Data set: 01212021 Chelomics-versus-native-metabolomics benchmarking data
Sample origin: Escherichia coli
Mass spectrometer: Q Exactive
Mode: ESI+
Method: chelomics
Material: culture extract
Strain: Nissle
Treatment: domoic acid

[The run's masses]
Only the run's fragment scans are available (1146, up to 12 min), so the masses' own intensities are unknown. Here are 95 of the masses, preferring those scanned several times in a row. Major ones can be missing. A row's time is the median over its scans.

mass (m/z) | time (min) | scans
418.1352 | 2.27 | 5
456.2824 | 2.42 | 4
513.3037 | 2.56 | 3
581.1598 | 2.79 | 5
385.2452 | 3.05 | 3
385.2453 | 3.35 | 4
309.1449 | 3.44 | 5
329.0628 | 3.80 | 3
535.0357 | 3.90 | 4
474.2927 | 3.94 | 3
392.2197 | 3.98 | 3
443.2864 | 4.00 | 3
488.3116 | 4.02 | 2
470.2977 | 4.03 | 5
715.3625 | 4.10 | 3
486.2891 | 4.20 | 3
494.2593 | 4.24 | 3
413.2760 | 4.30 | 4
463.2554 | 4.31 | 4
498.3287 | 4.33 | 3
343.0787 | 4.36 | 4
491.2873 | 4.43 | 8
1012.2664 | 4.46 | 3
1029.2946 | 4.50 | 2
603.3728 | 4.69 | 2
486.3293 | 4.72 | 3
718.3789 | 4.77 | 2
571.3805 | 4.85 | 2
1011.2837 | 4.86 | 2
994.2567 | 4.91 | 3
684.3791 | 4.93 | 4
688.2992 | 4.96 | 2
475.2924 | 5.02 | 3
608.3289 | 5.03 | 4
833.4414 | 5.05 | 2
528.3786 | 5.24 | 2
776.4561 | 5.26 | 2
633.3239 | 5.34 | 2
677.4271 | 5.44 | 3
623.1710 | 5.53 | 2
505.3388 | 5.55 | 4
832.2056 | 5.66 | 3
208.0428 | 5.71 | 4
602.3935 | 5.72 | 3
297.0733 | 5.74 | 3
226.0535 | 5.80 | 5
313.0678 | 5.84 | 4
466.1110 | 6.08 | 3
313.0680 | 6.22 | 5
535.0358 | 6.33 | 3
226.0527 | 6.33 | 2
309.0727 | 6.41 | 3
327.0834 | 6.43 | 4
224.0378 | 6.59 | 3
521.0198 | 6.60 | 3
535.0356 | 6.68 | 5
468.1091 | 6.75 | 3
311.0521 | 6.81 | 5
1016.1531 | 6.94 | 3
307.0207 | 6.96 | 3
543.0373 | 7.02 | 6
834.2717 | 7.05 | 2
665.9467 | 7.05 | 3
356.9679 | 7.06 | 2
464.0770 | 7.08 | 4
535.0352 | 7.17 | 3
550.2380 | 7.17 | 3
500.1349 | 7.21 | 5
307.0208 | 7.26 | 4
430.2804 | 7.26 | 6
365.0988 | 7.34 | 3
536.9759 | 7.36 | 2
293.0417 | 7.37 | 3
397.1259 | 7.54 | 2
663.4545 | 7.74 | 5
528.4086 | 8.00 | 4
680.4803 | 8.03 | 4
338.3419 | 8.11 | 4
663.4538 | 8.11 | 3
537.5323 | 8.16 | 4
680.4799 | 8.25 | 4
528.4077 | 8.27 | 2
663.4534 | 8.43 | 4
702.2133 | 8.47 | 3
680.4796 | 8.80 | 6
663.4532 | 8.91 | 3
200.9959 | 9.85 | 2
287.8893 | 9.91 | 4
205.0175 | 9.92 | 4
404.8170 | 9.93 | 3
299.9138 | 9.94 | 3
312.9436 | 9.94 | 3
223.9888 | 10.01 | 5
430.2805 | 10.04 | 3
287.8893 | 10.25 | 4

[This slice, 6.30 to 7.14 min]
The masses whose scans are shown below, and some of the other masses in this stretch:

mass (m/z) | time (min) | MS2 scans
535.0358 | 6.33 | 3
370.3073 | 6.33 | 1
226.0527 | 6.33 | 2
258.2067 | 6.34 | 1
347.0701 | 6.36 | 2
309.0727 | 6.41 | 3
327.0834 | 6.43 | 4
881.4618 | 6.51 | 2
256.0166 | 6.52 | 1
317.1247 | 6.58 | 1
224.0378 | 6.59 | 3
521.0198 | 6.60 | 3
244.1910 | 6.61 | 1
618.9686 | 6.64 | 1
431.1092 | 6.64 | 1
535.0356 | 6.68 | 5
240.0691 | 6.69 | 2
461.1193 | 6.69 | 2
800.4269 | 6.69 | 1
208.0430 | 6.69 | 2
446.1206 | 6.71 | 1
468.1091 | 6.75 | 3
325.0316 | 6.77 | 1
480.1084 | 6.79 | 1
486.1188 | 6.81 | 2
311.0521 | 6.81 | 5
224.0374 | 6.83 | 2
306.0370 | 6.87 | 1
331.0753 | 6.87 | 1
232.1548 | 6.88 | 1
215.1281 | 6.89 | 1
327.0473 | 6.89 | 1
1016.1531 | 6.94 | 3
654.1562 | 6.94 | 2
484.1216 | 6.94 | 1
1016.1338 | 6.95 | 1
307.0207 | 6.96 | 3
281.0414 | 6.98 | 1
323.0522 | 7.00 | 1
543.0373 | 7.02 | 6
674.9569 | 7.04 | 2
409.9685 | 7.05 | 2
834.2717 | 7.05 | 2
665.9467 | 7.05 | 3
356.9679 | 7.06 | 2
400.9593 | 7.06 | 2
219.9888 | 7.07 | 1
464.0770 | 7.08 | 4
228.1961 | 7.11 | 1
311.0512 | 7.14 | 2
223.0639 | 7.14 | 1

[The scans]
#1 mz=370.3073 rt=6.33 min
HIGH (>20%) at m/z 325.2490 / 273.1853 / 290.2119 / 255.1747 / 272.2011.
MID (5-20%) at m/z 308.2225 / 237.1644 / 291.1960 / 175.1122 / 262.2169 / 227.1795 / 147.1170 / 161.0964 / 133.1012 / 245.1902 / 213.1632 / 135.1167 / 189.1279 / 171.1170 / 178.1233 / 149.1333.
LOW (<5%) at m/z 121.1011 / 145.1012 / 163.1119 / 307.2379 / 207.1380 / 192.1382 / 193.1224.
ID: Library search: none. Formula: undetermined. Neutral losses: C2H7N to 325.2490. Low-mass fragments fit 149.1333 C11H17+, 147.1170 C11H15+, 135.1167 C10H15+, 133.1012 C10H13+.

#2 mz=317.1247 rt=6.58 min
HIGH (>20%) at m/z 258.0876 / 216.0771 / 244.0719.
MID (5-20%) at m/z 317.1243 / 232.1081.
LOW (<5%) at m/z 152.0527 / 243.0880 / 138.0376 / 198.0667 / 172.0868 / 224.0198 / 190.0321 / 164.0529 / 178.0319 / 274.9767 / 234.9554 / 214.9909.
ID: Ion C15H17N4O4+, likely [M+H]+ of C15H16N4O4; structure open.
Assigned peaks:
  216.0771 C11H10N3O2+
  232.1081 C12H14N3O2+ (C3H3NO2 lost)
  243.0880 C12H11N4O2+ (C3H6O2 lost)
  244.0719 C12H10N3O3+ (C3H7NO lost)
  258.0876 C13H12N3O3+ (C2H5NO lost)
  317.1243 C15H17N4O4+ (precursor)

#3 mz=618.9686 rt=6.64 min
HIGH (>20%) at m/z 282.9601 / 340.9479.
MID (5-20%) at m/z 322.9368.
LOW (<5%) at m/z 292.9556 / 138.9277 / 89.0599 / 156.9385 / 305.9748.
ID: Reads as inorganic or metal-containing ion.

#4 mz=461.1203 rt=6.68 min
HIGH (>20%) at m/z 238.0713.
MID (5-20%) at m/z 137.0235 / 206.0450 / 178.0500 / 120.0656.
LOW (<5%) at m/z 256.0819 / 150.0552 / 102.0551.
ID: Ion C21H21N2O10+, likely [M+H]+ of C21H20N2O10; structure open. Likely class: Benzene and substituted derivatives.
Assigned peaks:
  120.0656 C4H10NO3+
  137.0235 C7H5O3+
  178.0500 C9H8NO3+
  206.0450 C10H8NO4+
  238.0713 C11H12NO5+
  256.0819 C11H14NO6+
Candidates for C21H20N2O10 [M+H]+, with the chance of each:
  0.46 C=C(NC(=O)c1cccc(O)c1O)C(=O)OCC(NC(=O)c1cccc(O)c1O)C(=O)OC
  0.03 O=C1CC(NC(=O)c2cccc(O)c2O)COC(=O)C(NC(=O)c2cccc(O)c2O)CO1 (in silico)
  0.51 something else

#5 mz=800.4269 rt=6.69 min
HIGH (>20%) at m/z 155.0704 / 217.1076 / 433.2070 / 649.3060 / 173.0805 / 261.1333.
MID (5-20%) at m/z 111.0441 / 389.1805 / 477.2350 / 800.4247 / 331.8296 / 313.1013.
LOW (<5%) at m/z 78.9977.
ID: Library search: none. Formula: undetermined. Low-mass fragments fit 155.0704 C8H11O3+, 111.0441 C6H7O2+.

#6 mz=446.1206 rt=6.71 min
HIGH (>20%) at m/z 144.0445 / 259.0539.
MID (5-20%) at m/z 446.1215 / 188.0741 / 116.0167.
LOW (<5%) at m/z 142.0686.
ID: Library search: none. Ranked ion formulas (unconfirmed): C21H24N3O4S2+ 0.52. Top candidate: [M+H]+ of C21H23N3O4S2. Under C21H24N3O4S2+: assigned product ions: 259.0539 C13H11N2O2S+, 188.0741 C8H14NO2S+, 144.0445 C9H6NO+, 116.0167 C4H6NOS+.

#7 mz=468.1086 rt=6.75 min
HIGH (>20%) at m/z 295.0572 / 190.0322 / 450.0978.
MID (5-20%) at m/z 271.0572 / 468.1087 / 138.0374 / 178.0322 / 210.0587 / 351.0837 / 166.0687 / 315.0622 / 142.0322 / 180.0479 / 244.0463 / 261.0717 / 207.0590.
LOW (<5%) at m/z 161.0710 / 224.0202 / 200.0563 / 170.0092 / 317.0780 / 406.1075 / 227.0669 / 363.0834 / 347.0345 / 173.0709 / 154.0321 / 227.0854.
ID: Ion C20H26N3O4S3+, likely [M+H]+ of C20H25N3O4S3; structure open. Likely class: Carboxylic acids and derivatives.
Assigned peaks:
  138.0374 C7H8NS+
  142.0322 C6H8NOS+
  161.0710 C9H9N2O+
  166.0687 C9H12NS+
  178.0322 C9H8NOS+
  180.0479 C9H10NOS+
  190.0322 C10H8NOS+
  200.0563 C9H14NS2+
  207.0590 C10H11N2OS+
  210.0587 C10H12NO2S+
  224.0202 C10H10NOS2+
  244.0463 C10H14NO2S2+
  295.0572 C13H15N2O2S2+
  315.0622 C16H15N2OS2+
  351.0837 C16H19N2O3S2+
  450.0978 C20H24N3O3S3+ (H2O lost)
  468.1087 C20H26N3O4S3+ (precursor)

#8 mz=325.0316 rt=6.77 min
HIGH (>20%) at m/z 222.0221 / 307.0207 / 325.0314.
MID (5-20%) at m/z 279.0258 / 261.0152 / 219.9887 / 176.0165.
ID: Ion C13H13N2O4S2+, likely [M+H]+ of C13H12N2O4S2; structure open.
Assigned peaks:
  176.0165 C9H6NOS+
  219.9887 C10H6NOS2+
  222.0221 C10H8NO3S+
  261.0152 C12H9N2OS2+ (CH2O2 + H2O lost)
  279.0258 C12H11N2O2S2+ (CH2O2 lost)
  307.0207 C13H11N2O3S2+ (H2O lost)
  325.0314 C13H13N2O4S2+ (precursor)
Candidates for C13H12N2O4S2 [M+H]+, with the chance of each:
  0.18 O=C(NC(CS)C(=O)O)c1csc(-c2ccccc2O)n1 (in silico)
  0.82 something else

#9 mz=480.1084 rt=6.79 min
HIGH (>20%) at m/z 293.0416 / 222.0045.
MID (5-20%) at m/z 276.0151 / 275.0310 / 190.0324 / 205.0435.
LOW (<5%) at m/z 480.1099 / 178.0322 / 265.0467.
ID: Ion C21H26N3O4S3+, likely [M+H]+ of C21H25N3O4S3; structure open. Likely class: Carboxylic acids and derivatives.
Assigned peaks:
  190.0324 C10H8NOS+
  205.0435 C10H9N2OS+
  222.0045 C10H8NOS2+
  275.0310 C13H11N2OS2+
  293.0416 C13H13N2O2S2+
  480.1099 C21H26N3O4S3+ (precursor)

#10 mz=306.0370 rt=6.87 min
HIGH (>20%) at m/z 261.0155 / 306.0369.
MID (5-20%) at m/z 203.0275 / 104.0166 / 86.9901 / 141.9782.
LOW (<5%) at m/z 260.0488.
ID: Ion C13H12N3O2S2+, likely [M+H]+ of C13H11N3O2S2; structure open. Likely class: Carboxylic acids and derivatives.
Assigned peaks:
  86.9901 C3H3OS+
  104.0166 C3H6NOS+
  141.9782 C5H4NS2+
  203.0275 C10H7N2OS+
  261.0155 C12H9N2OS2+ (CH3NO lost)
  306.0369 C13H12N3O2S2+ (precursor)

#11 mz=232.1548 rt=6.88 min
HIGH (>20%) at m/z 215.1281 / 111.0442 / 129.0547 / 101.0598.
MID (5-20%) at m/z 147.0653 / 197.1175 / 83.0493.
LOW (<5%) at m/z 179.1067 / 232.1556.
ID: Composition C11H22NO4+; not identified further.
Assigned peaks:
  83.0493 C5H7O+
  101.0598 C5H9O2+
  111.0442 C6H7O2+
  129.0547 C6H9O3+
  147.0653 C6H11O4+ (C5H11N lost)
  197.1175 C11H17O3+ (H2O + NH3 lost)
  215.1281 C11H19O4+ (NH3 lost)
  232.1556 C11H22NO4+ (precursor)

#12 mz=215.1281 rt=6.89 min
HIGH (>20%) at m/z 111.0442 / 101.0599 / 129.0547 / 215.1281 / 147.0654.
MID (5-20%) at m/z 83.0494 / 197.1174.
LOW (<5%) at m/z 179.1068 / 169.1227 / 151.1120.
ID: Composition C11H19O4+; not identified further.
Assigned peaks:
  83.0494 C5H7O+
  101.0599 C5H9O2+
  111.0442 C6H7O2+
  129.0547 C6H9O3+ (C5H10O lost)
  147.0654 C6H11O4+ (C5H8 lost)
  179.1068 C11H15O2+ (2 H2O lost)
  197.1174 C11H17O3+ (H2O lost)
  215.1281 C11H19O4+ (precursor)

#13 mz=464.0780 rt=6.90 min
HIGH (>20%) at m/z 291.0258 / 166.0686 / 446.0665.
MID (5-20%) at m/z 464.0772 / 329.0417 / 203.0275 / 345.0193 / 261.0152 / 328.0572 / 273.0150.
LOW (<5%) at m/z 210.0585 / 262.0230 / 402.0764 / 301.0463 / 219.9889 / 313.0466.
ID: Best ion formula, uncertain: C20H22N3O4S3+.
Assigned peaks:
  166.0686 C9H12NS+
  203.0275 C10H7N2OS+
  261.0152 C12H9N2OS2+
  273.0150 C13H9N2OS2+
  291.0258 C13H11N2O2S2+
  328.0572 C16H14N3OS2+
  329.0417 C16H13N2O2S2+
  345.0193 C16H13N2OS3+
  446.0665 C20H20N3O3S3+ (H2O lost)
  464.0772 C20H22N3O4S3+ (precursor)

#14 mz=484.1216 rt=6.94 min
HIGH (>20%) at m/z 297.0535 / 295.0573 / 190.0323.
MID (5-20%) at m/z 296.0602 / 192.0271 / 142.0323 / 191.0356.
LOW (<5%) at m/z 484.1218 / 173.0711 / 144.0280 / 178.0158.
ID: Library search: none. Ranked ion formulas (unconfirmed): C20H26N3O7S2+ 0.09.

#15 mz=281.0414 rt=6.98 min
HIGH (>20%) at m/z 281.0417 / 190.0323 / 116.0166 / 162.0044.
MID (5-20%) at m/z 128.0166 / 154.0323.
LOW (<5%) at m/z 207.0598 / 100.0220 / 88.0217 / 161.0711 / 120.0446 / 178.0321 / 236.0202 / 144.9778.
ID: Ion C12H13N2O2S2+, likely [M+H]+ of C12H12N2O2S2; structure open.
Assigned peaks:
  100.0220 C4H6NS+
  116.0166 C4H6NOS+
  128.0166 C5H6NOS+
  154.0323 C7H8NOS+
  162.0044 C5H8NOS2+
  190.0323 C10H8NOS+ (C2H5NOS lost)
  207.0598 C10H11N2OS+ (C2H2OS lost)
  281.0417 C12H13N2O2S2+ (precursor)

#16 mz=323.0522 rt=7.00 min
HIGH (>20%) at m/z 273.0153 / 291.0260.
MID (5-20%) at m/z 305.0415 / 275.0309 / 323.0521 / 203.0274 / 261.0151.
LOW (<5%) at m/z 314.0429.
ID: Best ion formula, uncertain: C14H15N2O3S2+.
Assigned peaks:
  203.0274 C10H7N2OS+
  261.0151 C12H9N2OS2+ (C2H6O2 lost)
  273.0153 C13H9N2OS2+
  275.0309 C13H11N2OS2+ (CH4O2 lost)
  291.0260 C13H11N2O2S2+ (CH4O lost)
  305.0415 C14H13N2O2S2+ (H2O lost)
  323.0521 C14H15N2O3S2+ (precursor)

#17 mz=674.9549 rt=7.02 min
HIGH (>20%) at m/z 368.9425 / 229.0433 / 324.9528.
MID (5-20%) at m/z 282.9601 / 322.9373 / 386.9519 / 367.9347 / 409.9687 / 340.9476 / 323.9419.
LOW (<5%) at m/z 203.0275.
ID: Reads as inorganic or metal-containing ion.

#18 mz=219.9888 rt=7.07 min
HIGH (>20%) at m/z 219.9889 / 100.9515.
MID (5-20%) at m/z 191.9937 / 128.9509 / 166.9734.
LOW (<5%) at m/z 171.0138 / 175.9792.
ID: Composition C10H6NOS2+; not identified further. May be an in-source fragment.
Assigned peaks:
  100.9515 C3HS2+
  191.9937 C9H6NS2+ (CO lost)
  219.9889 C10H6NOS2+ (precursor)

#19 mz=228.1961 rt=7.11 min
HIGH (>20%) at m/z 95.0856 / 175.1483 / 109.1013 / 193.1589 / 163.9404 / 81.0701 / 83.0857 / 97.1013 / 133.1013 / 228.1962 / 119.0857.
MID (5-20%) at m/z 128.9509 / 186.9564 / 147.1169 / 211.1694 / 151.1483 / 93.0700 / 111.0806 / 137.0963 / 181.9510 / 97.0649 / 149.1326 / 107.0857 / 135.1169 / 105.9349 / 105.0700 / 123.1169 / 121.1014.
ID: Composition C13H26NO2+; not identified further. Likely class: Fatty Acyls.
Assigned peaks:
  81.0701 C6H9+
  83.0857 C6H11+
  93.0700 C7H9+
  95.0856 C7H11+
  97.0649 C6H9O+
  97.1013 C7H13+
  105.0700 C8H9+
  107.0857 C8H11+
  109.1013 C8H13+
  111.0806 C7H11O+
  119.0857 C9H11+
  121.1014 C9H13+
  123.1169 C9H15+
  133.1013 C10H13+
  135.1169 C10H15+
  147.1169 C11H15+
  149.1326 C11H17+
  151.1483 C11H19+ (C2H7NO2 lost)
  175.1483 C13H19+ (2 H2O + NH3 lost)
  193.1589 C13H21O+ (H2O + NH3 lost)
  211.1694 C13H23O2+ (NH3 lost)
  228.1962 C13H26NO2+ (precursor)

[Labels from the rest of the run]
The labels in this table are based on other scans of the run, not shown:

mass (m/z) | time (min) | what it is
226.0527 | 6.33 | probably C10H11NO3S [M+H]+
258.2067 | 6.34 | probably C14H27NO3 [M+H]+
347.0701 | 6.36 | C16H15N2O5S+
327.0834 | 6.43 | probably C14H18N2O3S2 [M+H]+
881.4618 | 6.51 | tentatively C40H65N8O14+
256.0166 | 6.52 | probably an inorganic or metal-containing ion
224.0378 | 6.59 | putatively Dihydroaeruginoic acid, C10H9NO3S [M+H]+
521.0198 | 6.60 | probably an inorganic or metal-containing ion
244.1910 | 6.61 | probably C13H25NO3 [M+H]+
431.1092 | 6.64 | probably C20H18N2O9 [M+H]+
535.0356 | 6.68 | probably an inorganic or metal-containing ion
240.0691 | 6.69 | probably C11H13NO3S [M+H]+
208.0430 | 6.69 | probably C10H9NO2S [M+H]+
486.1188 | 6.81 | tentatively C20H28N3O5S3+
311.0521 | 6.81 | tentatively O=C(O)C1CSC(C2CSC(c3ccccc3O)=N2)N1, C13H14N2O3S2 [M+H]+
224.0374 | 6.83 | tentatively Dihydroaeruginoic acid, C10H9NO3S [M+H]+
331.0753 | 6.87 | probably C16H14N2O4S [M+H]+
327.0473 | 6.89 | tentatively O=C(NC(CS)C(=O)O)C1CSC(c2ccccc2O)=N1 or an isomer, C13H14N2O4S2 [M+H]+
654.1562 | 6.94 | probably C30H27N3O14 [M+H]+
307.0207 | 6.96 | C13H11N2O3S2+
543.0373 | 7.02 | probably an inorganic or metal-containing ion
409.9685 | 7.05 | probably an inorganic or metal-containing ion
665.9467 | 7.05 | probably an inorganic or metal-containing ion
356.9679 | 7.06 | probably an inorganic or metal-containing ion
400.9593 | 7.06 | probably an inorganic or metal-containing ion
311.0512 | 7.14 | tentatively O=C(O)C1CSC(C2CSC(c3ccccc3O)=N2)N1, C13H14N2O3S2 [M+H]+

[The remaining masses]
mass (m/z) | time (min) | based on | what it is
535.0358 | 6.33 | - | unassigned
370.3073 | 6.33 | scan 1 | unassigned
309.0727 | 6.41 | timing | probably [M+H-H2O]+ of the molecule that gives 327.0834 (C14H18N2O3S2)
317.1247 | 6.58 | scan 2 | probably C15H16N4O4 [M+H]+
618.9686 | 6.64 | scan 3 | probably an inorganic or metal-containing ion
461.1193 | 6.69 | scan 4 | probably C21H20N2O10 [M+H]+
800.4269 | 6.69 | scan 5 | unassigned
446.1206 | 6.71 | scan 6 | unassigned
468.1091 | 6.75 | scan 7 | probably C20H25N3O4S3 [M+H]+
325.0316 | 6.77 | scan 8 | probably C13H12N2O4S2 [M+H]+
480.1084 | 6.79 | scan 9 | probably C21H25N3O4S3 [M+H]+
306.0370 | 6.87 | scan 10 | probably C13H11N3O2S2 [M+H]+
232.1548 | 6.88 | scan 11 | C11H22NO4+
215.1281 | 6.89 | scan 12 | C11H19O4+
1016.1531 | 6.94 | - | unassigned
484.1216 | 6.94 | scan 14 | unassigned
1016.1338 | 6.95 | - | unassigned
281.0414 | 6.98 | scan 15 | probably C12H12N2O2S2 [M+H]+
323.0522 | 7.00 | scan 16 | tentatively C14H15N2O3S2+
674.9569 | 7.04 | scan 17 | probably an inorganic or metal-containing ion
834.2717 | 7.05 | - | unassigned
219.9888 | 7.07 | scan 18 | probably C10H6NOS2+
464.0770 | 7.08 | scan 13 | tentatively C20H22N3O4S3+
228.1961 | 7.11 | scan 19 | C13H26NO2+
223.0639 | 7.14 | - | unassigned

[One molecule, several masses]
- At 6.43 min, 2 masses probably come from one molecule, C14H18N2O3S2: 327.0834 [M+H]+ and 309.0727 [M+H-H2O]+.